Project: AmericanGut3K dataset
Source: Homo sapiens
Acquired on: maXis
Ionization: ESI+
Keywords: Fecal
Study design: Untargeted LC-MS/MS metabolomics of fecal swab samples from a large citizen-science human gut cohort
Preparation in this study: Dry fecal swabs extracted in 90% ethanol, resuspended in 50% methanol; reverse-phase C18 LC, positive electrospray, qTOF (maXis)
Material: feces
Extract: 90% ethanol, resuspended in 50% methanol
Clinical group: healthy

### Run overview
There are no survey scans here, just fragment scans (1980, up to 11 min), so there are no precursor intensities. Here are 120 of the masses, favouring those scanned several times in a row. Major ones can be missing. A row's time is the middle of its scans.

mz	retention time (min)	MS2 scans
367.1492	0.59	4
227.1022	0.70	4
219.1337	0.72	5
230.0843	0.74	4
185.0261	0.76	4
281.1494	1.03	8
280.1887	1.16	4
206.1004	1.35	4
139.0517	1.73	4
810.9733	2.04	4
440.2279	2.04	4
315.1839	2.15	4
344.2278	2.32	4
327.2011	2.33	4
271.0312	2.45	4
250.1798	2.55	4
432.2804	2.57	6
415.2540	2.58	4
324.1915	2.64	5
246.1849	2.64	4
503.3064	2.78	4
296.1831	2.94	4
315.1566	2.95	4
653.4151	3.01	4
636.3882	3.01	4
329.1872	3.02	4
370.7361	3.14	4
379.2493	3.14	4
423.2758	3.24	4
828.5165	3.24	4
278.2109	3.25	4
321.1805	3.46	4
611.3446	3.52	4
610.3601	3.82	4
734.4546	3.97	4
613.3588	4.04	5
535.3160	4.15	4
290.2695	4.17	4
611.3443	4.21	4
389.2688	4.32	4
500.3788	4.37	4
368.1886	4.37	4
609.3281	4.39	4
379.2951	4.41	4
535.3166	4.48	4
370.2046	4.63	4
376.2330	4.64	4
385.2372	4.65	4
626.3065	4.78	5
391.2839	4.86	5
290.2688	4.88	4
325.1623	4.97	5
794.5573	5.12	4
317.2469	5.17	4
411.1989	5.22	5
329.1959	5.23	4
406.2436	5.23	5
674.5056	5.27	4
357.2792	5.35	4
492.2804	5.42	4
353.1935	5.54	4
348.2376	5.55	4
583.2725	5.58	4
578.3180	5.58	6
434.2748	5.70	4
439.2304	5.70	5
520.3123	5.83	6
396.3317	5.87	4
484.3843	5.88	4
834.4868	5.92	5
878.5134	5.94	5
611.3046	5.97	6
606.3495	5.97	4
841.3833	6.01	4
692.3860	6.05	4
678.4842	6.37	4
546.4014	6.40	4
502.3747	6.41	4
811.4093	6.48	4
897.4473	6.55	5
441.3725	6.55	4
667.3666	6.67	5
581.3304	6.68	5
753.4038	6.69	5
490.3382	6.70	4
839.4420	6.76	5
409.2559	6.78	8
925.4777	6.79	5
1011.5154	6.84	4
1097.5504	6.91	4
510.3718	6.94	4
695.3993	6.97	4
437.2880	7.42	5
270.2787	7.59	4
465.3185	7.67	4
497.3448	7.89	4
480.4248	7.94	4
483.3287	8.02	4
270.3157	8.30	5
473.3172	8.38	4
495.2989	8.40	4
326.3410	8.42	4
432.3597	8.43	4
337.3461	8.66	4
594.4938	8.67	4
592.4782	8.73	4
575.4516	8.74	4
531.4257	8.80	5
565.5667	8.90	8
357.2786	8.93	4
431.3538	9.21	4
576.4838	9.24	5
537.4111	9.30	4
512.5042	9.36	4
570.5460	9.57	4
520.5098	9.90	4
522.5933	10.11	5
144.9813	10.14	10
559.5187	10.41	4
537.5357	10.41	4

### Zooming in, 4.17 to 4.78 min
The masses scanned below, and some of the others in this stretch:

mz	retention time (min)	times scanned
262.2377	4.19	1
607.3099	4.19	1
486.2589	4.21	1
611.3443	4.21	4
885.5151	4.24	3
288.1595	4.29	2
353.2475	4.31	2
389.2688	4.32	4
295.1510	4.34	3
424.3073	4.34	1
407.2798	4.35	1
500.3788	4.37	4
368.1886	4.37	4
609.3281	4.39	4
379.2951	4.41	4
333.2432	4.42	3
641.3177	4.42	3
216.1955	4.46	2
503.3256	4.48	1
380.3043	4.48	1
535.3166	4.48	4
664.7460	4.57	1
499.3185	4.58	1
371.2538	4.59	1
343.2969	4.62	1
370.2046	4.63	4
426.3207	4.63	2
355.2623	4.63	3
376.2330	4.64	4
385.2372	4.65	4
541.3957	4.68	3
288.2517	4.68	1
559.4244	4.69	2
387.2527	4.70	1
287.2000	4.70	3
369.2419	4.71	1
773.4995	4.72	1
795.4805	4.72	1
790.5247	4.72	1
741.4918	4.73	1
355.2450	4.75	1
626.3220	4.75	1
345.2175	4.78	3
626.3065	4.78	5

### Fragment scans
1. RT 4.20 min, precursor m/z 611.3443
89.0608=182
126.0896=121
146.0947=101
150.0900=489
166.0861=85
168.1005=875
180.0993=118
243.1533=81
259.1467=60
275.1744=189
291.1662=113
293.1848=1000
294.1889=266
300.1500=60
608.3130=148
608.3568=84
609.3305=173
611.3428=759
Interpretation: C33H47N4O7+; most likely C33H46N4O7 as [M+H]+. No structure assigned. Estimated probability 0.79.
Peak formulas, by exact mass:
m/z 611.3428 precursor
m/z 293.1848 C16H25N2O3+
m/z 291.1662 C11H23N4O5+
m/z 275.1744 C16H23N2O2+
m/z 259.1467 C20H19+
m/z 168.1005 C9H14NO2+
m/z 166.0861 C9H12NO2+
m/z 150.0900 C9H12NO+

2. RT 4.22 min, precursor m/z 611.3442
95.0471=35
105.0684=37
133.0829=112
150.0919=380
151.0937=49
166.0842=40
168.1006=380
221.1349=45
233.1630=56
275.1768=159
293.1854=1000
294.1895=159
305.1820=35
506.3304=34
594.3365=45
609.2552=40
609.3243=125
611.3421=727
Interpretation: C33H47N4O7+; most likely C33H46N4O7 as [M+H]+. No structure assigned. A better scan would help confirm this. Estimated probability 0.77.
Peak formulas, by exact mass:
m/z 611.3421 precursor
m/z 293.1854 C16H25N2O3+
m/z 233.1630 C14H21N2O+
m/z 168.1006 C9H14NO2+
m/z 150.0919 C9H12NO+

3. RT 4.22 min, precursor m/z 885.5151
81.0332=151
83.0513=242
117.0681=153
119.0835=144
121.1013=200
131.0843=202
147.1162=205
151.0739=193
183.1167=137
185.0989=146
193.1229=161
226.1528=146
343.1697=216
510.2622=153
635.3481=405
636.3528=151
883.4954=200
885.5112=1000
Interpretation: Fragments with one fitting formula: 147.1162 C11H15+, 121.1013 C9H13+.

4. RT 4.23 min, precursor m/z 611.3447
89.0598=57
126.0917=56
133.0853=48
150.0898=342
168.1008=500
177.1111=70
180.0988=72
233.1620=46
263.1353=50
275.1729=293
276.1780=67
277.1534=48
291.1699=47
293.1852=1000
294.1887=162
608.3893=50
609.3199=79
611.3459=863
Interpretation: C33H47N4O7+; most likely C33H46N4O7 as [M+H]+. No structure assigned. A better scan would help confirm this. Estimated probability 0.79.
Peak formulas, by exact mass:
m/z 611.3459 precursor
m/z 293.1852 C16H25N2O3+
m/z 291.1699 C16H23N2O3+
m/z 277.1534 C15H21N2O3+
m/z 275.1729 C16H23N2O2+
m/z 263.1353 C9H19N4O5+
m/z 168.1008 C9H14NO2+
m/z 150.0898 C7H10N4+•
m/z 126.0917 C7H12NO+

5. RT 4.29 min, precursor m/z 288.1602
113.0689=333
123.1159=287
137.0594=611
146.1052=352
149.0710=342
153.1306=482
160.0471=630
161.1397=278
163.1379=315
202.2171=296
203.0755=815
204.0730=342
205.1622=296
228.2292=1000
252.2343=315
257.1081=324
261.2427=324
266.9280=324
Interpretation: Fragments with one fitting formula: 161.1397 C6H17N4O+, 123.1159 C9H15+.

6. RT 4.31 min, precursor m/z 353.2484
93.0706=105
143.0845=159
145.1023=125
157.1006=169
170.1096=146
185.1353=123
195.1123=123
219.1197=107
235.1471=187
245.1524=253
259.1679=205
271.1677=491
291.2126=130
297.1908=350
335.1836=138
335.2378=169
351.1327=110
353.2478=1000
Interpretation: Best ion formula, uncertain: C24H33O2+. Possibly formed in the source.

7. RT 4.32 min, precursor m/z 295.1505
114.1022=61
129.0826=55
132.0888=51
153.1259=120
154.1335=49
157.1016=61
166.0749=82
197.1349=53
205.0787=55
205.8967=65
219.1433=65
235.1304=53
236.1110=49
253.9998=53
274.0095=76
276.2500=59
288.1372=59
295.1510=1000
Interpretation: Best ion formula, uncertain: C14H24NaO5+. A better scan would help confirm this.

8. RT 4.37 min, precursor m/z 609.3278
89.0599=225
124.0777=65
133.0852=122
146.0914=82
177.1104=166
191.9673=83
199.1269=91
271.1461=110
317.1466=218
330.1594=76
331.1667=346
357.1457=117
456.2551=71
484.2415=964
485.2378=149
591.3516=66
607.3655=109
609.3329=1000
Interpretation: Fragments with one fitting formula: 146.0914 C5H12N3O2+, 89.0599 C4H9O2+. Commonly read as 89.0599 (polyethylene glycol unit), though other structures fit.

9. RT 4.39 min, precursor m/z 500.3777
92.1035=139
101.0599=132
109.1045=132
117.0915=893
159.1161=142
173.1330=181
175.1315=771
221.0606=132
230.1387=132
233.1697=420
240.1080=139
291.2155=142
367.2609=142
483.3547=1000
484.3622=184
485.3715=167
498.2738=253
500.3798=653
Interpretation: Composition C24H54NO9+; not identified further. A better scan would help confirm this.

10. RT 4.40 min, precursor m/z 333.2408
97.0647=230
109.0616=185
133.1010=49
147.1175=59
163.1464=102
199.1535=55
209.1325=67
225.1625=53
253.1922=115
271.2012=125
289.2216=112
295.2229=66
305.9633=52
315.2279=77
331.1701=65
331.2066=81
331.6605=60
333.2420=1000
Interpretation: Best ion formula, uncertain: C21H33O3+. A better scan would help confirm this.

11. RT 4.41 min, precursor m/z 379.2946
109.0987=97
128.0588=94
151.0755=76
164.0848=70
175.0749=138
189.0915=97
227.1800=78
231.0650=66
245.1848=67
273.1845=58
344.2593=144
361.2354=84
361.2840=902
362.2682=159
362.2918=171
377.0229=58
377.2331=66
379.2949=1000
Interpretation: Best ion formula, uncertain: C22H39N2O3+. Estimated probability 0.83.
Peak formulas, by exact mass:
m/z 379.2949 precursor
m/z 362.2918 C22H38N2O2+•
m/z 362.2682 C22H36NO3+ loss of NH3
m/z 361.2840 C22H37N2O2+ loss of H2O
m/z 344.2593 C22H34NO2+ loss of H2O + NH3
m/z 245.1848 C12H25N2O3+ loss of C10H14
m/z 189.0915 C12H13O2+
m/z 175.0749 C11H11O2+
m/z 151.0755 C9H11O2+

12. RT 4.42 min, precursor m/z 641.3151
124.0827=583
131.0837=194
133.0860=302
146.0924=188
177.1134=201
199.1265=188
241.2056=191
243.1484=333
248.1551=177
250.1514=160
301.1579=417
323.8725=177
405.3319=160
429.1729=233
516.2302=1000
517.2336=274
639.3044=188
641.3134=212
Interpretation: Unassigned.

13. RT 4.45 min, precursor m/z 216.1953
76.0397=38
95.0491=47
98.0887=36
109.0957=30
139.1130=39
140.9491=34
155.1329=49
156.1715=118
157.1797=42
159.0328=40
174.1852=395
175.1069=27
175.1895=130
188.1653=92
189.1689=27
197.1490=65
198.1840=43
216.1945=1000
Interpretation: Best ion formula, uncertain: C12H26NO2+.

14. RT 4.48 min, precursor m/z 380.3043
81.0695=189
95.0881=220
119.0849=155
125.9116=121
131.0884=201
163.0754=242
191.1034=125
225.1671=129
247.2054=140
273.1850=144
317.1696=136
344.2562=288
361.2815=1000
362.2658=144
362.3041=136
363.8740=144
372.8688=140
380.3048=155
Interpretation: Fragments with one fitting formula: 119.0849 C9H11+, 81.0695 C6H9+.

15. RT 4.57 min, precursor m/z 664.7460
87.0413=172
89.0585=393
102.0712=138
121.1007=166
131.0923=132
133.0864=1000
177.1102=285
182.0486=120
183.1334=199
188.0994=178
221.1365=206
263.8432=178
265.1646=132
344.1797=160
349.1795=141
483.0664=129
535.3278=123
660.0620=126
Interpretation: Fragments with one fitting formula: 121.1007 C9H13+, 89.0585 C4H9O2+. Commonly read as 89.0585 (polyethylene glycol unit), though other structures fit.

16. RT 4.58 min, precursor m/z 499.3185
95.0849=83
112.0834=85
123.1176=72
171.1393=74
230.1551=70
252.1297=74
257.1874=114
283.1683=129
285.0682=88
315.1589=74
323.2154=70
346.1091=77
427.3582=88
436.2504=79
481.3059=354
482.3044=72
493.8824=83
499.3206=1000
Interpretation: Neutral losses: H2O to 481.3059. Fragments with one fitting formula: 95.0849 C7H11+.

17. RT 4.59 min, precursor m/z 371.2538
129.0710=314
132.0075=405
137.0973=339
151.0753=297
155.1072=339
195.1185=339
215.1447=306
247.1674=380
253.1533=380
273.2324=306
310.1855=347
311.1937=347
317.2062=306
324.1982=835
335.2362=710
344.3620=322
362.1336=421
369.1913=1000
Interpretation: Fragments with one fitting formula: 155.1072 C9H15O2+.

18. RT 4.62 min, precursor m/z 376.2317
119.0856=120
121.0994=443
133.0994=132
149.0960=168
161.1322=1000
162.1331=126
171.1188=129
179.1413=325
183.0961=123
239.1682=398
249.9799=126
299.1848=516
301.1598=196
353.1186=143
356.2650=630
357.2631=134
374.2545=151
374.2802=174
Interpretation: Composition C18H34NO7+; not identified further. A better scan would help confirm this.

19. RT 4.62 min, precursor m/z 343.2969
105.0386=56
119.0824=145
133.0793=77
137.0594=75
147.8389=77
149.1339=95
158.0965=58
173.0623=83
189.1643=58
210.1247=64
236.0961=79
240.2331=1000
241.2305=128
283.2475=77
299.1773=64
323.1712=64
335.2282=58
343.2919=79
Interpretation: Composition C19H39N2O3+; not identified further. A better scan would help confirm this.

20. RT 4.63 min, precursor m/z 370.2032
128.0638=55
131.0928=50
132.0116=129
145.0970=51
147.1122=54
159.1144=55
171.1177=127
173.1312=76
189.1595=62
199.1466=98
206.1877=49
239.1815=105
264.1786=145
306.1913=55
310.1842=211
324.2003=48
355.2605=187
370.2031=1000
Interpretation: Best ion formula, uncertain: C19H32NO4S+. A better scan would help confirm this.

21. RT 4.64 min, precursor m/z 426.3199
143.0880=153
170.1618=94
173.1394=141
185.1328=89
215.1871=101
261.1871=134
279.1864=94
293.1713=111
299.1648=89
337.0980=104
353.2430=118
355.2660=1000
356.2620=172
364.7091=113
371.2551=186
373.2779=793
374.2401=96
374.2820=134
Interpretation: Composition C24H44NO5+; not identified further. Some main peaks are unassigned, so the spectrum may be mixed.

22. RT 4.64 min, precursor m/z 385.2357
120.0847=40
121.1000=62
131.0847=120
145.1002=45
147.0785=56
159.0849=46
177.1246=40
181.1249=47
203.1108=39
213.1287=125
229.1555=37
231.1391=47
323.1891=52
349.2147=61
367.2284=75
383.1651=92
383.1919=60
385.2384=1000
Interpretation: Best ion formula, uncertain: C24H33O4+.

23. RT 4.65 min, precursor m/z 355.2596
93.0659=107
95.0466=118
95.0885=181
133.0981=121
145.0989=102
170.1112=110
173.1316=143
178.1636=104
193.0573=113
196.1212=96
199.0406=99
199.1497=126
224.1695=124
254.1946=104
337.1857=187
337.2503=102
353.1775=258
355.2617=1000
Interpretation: Best ion formula, uncertain: C22H36NaO2+. A better scan would help confirm this.

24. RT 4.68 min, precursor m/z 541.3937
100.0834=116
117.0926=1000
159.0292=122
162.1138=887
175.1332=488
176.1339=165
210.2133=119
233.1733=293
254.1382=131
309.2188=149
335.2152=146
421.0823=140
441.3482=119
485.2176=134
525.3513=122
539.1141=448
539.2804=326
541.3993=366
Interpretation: Best ion formula, uncertain: C27H57O10+. Some main peaks are unassigned, so the spectrum may be mixed.

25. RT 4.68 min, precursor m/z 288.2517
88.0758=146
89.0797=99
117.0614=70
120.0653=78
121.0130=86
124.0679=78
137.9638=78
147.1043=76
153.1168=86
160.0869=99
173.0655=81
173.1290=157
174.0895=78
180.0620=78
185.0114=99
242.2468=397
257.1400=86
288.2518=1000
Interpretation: Composition C16H34NO3+; not identified further. A better scan would help confirm this.

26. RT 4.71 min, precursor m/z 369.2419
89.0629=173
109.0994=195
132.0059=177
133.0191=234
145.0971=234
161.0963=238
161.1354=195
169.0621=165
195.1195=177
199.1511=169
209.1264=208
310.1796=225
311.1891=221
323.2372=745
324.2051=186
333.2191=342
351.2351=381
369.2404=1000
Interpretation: Best ion formula, uncertain: C24H33O3+. Some main peaks are unassigned, so the spectrum may be mixed.

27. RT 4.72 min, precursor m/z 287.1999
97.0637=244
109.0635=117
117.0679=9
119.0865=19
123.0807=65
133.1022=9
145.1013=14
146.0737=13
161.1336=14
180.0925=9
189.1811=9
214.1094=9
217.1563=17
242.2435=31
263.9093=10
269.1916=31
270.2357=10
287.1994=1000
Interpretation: Composition C19H27O2+; not identified further. A better scan would help confirm this. Estimated probability 0.98.
Candidates, with the chance of each:
0.22 4-Androstene-3,17-dione, CC12CCC3C(CCC4=CC(=O)CCC43C)C1CCC2=O as [M+H]+
0.07 CC12CCC3C(CCC4=CC(=O)CCC43C)C1=CCC2O as [M+H]+
0.06 C#CC(O)C1(C)CCC2C(CCC3=CC(=O)CCC32C)C1 as [M+H]+
0.05 11beta,17beta-dihydroxyandrost-4-ene-3-one, CC12CCC(=O)C=C1CCC1C2C(O)CC2(C)C(O)CCC12 as [M+H-H2O]+
0.05 CC1C(=O)CCC2C1CC1C2CCC2=CC(=O)CCC21C as [M+H]+
0.55 not listed
Peak formulas, by exact mass:
m/z 287.1994 precursor
m/z 145.1013 C11H13+ loss of C8H14O2
m/z 123.0807 C8H11O+ loss of C11H16O
m/z 109.0635 C7H9O+ loss of C12H18O
m/z 97.0637 C6H9O+ loss of C13H18O

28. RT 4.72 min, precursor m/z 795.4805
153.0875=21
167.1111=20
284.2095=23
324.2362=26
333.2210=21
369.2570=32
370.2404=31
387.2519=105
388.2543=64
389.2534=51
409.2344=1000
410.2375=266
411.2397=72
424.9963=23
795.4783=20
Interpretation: Best ion formula, uncertain: C48H68NaO8+. Estimated probability 0.77. Likely class: Steroids and steroid derivatives.
Peak formulas, by exact mass:
m/z 795.4783 precursor
m/z 389.2534 C20H37O7+

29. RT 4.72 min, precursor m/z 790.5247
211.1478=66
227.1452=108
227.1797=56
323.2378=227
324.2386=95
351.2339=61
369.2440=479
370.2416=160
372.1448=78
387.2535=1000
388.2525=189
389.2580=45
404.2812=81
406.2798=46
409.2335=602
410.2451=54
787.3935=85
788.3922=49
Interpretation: Best ion formula, uncertain: C48H72NO8+. Another ion of the same compound would help confirm this. Estimated probability 0.90.
Peak formulas, by exact mass:
m/z 410.2451 C29H32NO+
m/z 409.2335 C26H33O4+
m/z 406.2798 C20H40NO7+
m/z 387.2535 C24H35O4+
m/z 372.1448 C20H22NO6+
m/z 370.2416 C16H36NO8+
m/z 369.2440 C27H31N+•
m/z 323.2378 C23H31O+
m/z 227.1797 C17H23+
m/z 211.1478 C16H19+

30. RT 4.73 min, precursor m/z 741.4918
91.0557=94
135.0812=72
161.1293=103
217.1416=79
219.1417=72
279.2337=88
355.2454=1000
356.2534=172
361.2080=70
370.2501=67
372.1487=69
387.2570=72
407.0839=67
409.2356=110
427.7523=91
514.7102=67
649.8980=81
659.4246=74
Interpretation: Not annotated.

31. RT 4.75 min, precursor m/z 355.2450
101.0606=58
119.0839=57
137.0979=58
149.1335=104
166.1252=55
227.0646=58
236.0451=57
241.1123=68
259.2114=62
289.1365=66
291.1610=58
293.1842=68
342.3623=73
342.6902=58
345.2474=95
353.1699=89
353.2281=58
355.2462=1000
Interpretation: Best ion formula, uncertain: C18H36NaO5+. Another ion of the same compound would help confirm this.

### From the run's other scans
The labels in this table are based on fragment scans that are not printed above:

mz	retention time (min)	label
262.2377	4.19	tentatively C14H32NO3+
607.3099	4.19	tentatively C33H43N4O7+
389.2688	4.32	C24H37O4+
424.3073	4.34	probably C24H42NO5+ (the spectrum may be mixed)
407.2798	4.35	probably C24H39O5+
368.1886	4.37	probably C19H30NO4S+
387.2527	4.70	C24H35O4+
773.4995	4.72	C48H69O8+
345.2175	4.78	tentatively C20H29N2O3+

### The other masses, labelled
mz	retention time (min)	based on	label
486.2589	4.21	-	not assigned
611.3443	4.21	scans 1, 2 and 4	probably C33H46N4O7 [M+H]+
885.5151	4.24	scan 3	not assigned
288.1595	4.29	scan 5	not assigned
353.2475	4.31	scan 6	tentatively C24H33O2+
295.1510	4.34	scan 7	tentatively C14H24NaO5+
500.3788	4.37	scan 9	probably C24H54NO9+
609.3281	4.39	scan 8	not assigned
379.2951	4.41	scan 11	tentatively C22H39N2O3+
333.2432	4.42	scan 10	tentatively C21H33O3+
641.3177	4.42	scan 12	not assigned
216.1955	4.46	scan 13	tentatively C12H26NO2+
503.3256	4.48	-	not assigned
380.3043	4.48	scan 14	not assigned
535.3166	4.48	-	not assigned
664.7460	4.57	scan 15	not assigned
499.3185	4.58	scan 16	not assigned
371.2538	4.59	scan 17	not assigned
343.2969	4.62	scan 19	probably C19H39N2O3+
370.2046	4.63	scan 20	tentatively C19H32NO4S+
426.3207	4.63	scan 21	probably C24H44NO5+ (the spectrum may be mixed)
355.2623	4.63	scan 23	tentatively C22H36NaO2+
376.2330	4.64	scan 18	probably C18H34NO7+
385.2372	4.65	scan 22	tentatively C24H33O4+
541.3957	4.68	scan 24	tentatively C27H57O10+ (the spectrum may be mixed)
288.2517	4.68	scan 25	probably C16H34NO3+
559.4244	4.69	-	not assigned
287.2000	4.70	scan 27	probably C19H27O2+
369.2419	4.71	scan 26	tentatively C24H33O3+ (the spectrum may be mixed)
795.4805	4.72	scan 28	tentatively C48H68NaO8+
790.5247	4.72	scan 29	tentatively C48H72NO8+
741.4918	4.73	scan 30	not assigned
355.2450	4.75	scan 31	tentatively C18H36NaO5+
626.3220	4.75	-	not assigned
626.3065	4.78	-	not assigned